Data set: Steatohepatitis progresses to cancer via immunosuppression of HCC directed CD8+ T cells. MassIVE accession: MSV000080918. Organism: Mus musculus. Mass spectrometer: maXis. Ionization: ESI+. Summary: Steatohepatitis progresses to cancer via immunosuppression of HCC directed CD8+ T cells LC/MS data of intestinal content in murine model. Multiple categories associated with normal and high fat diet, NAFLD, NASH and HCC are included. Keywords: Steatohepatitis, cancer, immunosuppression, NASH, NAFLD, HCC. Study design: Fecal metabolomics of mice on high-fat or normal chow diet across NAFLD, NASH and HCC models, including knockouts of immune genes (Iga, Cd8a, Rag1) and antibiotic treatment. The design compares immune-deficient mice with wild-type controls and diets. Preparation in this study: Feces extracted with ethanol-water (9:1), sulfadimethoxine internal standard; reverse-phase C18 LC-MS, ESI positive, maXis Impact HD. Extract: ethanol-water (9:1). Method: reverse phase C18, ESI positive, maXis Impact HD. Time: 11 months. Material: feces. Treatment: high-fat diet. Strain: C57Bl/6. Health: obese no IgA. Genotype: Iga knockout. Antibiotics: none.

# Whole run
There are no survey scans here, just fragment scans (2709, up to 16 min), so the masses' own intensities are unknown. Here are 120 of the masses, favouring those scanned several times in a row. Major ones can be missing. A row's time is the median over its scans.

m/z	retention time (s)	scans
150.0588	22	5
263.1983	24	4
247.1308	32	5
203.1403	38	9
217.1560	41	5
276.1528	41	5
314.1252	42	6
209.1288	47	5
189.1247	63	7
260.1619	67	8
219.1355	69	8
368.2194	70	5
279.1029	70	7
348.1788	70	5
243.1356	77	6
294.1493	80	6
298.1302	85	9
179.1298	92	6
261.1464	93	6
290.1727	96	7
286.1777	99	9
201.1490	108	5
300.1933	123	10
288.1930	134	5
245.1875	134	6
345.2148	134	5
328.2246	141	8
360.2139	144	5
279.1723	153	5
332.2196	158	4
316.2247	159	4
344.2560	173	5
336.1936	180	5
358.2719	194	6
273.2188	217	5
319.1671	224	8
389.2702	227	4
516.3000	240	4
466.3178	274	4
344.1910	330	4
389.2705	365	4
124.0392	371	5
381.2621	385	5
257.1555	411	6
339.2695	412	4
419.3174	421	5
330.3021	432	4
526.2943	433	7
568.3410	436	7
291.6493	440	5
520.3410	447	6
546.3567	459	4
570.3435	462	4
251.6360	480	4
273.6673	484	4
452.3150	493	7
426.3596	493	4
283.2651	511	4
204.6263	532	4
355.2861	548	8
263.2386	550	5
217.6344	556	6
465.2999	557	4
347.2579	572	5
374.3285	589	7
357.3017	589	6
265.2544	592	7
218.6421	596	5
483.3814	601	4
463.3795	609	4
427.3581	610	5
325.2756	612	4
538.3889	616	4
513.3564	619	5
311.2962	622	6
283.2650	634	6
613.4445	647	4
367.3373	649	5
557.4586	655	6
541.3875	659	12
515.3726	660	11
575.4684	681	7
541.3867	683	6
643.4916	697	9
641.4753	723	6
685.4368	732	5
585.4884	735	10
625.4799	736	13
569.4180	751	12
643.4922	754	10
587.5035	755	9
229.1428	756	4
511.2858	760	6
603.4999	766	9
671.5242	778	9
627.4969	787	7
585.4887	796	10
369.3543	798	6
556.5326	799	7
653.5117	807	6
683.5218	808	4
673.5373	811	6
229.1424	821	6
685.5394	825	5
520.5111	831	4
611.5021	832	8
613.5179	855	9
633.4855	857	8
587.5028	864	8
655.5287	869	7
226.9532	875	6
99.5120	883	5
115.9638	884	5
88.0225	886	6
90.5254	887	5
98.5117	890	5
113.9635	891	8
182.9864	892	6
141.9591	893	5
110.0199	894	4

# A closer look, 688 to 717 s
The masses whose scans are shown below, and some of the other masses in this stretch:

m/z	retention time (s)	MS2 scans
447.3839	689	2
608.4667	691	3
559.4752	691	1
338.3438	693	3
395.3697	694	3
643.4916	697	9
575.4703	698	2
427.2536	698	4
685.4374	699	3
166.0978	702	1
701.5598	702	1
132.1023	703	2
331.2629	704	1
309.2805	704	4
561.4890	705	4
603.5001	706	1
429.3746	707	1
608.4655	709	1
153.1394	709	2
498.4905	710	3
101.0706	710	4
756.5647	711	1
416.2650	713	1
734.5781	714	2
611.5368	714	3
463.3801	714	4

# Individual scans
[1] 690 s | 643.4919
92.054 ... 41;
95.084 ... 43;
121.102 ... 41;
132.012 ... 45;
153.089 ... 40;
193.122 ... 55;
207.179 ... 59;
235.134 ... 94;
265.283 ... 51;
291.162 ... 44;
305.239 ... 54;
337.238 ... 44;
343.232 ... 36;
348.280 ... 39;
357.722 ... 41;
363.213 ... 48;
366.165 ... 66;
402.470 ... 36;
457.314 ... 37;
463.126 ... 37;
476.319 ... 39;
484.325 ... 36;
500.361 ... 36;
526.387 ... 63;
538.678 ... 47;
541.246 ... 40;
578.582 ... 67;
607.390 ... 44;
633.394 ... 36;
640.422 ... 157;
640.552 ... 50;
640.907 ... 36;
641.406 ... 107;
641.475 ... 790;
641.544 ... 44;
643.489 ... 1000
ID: Best ion formula, uncertain: C38H68NaO6+. A better scan would help confirm this.

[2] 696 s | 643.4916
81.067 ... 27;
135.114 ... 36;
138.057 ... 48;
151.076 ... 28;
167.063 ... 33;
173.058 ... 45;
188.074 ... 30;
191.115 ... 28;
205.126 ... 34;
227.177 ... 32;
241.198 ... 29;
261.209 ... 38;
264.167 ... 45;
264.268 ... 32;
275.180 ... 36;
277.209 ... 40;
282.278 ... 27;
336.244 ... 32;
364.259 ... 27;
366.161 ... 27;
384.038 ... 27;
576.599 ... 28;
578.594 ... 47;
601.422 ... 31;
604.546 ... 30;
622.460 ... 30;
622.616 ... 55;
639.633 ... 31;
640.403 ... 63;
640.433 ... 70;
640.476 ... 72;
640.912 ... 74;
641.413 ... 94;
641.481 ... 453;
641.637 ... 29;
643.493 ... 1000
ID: Best ion formula, uncertain: C38H68NaO6+. A better scan would help confirm this.

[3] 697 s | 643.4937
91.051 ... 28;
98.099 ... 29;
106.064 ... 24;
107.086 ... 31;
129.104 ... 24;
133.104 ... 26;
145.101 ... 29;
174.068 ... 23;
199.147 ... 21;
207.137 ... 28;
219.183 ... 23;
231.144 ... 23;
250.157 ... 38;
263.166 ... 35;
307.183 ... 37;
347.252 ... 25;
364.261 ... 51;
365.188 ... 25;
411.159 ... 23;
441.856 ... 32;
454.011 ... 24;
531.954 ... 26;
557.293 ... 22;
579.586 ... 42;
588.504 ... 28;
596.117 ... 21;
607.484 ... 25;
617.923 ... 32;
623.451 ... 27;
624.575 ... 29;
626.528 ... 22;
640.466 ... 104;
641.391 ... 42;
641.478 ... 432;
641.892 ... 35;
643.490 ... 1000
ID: Best ion formula, uncertain: C38H68NaO6+. A better scan would help confirm this.

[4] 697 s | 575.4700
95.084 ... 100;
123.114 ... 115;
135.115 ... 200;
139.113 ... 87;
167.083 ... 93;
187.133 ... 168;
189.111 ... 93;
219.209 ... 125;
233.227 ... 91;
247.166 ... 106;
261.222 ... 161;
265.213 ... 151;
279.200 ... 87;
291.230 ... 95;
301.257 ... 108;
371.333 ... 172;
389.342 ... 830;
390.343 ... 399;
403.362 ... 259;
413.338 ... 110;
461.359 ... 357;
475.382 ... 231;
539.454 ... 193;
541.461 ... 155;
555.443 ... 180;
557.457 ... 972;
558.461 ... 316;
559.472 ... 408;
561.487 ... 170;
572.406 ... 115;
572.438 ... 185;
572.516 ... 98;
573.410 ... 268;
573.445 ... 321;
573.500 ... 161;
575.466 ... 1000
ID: Best ion formula, uncertain: C36H63O5+.

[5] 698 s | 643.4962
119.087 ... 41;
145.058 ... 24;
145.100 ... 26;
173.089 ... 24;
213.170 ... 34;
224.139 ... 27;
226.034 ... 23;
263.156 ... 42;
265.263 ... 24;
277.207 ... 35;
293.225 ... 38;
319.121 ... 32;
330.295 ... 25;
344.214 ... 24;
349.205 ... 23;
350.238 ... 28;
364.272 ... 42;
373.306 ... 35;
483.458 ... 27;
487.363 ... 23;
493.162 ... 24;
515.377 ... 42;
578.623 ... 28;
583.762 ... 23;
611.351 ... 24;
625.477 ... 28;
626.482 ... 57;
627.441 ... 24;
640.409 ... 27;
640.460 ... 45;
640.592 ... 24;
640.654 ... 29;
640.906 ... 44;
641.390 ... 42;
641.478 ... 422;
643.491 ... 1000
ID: Best ion formula, uncertain: C38H68NaO6+. A better scan would help confirm this.

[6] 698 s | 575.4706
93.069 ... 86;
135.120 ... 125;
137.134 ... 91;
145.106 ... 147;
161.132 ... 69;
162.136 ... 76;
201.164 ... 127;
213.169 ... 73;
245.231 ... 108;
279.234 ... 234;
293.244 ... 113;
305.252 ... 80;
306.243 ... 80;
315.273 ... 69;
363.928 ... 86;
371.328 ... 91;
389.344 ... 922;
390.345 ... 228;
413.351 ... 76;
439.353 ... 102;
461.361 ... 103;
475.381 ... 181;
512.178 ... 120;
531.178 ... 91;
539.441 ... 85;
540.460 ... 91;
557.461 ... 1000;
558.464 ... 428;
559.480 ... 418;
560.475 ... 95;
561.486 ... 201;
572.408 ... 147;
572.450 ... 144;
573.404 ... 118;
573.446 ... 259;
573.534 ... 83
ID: Best ion formula, uncertain: C36H63O5+.
Fragment ions: 557.461 C36H61O4+ (H2O lost); 475.381 C30H51O4+; 461.361 C29H49O4+; 389.344 C26H45O2+; 279.234 C18H31O2+; 201.164 C15H21+; 161.132 C12H17+; 93.069 C7H9+

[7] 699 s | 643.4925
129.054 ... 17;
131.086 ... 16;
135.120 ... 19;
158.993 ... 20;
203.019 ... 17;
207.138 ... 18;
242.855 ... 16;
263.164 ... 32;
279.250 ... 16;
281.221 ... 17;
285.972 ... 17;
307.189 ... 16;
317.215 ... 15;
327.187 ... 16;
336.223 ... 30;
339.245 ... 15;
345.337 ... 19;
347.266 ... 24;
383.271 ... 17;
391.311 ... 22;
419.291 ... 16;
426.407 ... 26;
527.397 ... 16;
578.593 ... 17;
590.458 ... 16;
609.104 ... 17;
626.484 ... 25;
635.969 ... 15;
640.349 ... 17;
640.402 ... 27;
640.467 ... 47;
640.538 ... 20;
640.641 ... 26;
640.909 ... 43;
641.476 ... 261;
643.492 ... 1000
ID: Best ion formula, uncertain: C38H68NaO6+.

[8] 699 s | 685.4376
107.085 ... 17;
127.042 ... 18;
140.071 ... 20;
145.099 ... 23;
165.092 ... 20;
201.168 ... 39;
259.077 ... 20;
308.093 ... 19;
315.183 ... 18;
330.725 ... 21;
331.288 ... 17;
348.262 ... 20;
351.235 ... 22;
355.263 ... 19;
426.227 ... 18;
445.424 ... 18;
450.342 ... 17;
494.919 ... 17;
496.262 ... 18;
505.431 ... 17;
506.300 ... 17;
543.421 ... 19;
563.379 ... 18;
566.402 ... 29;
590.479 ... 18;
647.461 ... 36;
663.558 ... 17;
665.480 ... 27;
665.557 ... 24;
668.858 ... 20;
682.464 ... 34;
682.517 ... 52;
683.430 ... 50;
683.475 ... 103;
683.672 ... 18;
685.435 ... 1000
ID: Best ion formula, uncertain: C42H63NaO4P+. This ion alone may not settle the call.

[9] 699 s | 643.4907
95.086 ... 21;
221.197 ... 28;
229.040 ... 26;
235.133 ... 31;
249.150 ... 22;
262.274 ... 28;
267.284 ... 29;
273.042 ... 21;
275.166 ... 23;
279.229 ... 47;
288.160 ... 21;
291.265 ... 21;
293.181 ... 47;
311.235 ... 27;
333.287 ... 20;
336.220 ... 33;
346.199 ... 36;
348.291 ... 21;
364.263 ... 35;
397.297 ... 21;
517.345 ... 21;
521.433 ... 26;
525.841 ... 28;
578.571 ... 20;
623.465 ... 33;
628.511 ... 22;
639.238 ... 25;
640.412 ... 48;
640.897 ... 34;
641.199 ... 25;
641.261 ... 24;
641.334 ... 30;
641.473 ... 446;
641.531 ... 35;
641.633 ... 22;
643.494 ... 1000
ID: Best ion formula, uncertain: C38H68NaO6+. A better scan would help confirm this.

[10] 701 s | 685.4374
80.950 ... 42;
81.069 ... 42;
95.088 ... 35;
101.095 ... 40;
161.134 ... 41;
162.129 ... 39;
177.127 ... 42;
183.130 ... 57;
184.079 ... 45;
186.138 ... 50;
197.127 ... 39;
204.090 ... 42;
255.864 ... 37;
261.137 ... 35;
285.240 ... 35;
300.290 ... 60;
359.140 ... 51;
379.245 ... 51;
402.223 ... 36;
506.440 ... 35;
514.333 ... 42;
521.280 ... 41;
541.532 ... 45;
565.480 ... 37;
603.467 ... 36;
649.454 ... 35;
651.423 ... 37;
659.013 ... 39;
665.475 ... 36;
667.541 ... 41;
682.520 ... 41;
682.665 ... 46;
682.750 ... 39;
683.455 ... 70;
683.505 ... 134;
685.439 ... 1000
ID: Composition C42H63NaO4P+; not identified further. This ion alone may not settle the call.

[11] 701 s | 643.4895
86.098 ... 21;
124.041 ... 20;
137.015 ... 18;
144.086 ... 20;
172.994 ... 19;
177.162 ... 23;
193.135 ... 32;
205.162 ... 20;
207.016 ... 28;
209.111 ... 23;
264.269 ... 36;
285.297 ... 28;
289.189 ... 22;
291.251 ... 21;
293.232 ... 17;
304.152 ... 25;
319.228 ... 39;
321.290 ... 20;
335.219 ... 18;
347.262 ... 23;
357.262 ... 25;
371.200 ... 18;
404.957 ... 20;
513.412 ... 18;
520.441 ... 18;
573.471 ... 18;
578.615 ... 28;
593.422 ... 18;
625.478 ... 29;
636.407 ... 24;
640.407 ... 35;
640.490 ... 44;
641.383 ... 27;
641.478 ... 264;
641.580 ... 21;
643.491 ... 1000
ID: Best ion formula, uncertain: C38H68NaO6+. A better scan would help confirm this.

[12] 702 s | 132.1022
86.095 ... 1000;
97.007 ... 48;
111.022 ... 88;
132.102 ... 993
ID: Composition C6H14NO2+; not identified further. A better scan would help confirm this.

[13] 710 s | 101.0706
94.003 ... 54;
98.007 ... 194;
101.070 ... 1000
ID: Best ion formula, uncertain: C4H9N2O+. A better scan would help confirm this.

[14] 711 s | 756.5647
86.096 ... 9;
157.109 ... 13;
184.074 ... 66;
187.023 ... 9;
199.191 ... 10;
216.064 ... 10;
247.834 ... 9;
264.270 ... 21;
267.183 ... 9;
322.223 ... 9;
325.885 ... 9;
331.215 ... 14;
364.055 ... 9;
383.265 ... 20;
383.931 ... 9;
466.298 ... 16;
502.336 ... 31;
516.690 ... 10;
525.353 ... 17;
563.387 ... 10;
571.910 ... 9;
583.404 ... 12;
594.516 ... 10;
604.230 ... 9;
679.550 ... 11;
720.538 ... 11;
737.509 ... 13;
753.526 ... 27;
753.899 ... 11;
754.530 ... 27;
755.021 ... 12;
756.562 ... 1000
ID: Best ion formula, uncertain: C41H79N3O7P+. A better scan would help confirm this.

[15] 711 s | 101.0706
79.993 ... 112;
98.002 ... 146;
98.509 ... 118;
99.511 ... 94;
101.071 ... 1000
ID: Composition C4H9N2O+; not identified further. A better scan would help confirm this.

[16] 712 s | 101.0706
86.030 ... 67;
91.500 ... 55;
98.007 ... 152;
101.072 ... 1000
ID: Best ion formula, uncertain: C4H9N2O+. A better scan would help confirm this.

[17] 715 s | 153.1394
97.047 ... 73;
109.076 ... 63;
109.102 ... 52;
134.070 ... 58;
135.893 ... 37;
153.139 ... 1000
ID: Best ion formula, uncertain: C9H17N2+.

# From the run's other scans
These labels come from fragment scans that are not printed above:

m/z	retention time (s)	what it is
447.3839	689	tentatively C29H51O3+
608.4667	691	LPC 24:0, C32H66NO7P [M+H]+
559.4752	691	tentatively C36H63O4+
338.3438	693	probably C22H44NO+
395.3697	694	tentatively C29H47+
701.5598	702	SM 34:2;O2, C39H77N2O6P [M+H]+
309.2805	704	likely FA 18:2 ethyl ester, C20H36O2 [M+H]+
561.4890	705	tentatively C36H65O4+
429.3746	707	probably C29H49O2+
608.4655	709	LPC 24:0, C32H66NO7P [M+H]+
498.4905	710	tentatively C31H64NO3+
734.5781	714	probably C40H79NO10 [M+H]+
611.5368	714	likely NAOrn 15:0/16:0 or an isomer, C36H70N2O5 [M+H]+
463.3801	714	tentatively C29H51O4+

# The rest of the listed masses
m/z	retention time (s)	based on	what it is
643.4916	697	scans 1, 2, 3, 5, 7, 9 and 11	tentatively C38H68NaO6+
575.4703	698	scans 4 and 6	tentatively C36H63O5+
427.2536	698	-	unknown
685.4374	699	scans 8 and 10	tentatively C42H63NaO4P+
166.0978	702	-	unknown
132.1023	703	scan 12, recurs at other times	probably C6H14NO2+ (perhaps background, or a peak's tail)
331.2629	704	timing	probably [M+Na]+ of the molecule that gives 309.2805 (likely FA 18:2 ethyl ester)
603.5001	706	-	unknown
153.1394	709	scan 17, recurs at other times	tentatively C9H17N2+ (perhaps background, or a peak's tail)
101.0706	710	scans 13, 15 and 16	tentatively C4H9N2O+
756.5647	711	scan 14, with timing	tentatively C41H79N3O7P+, though it may just be [M+Na]+ of the molecule that gives 734.5781 (C40H79NO10)
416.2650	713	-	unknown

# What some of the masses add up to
- At 704 s, 2 masses probably come from one molecule, likely FA 18:2 ethyl ester (C20H36O2): 309.2805 [M+H]+ and 331.2629 [M+Na]+.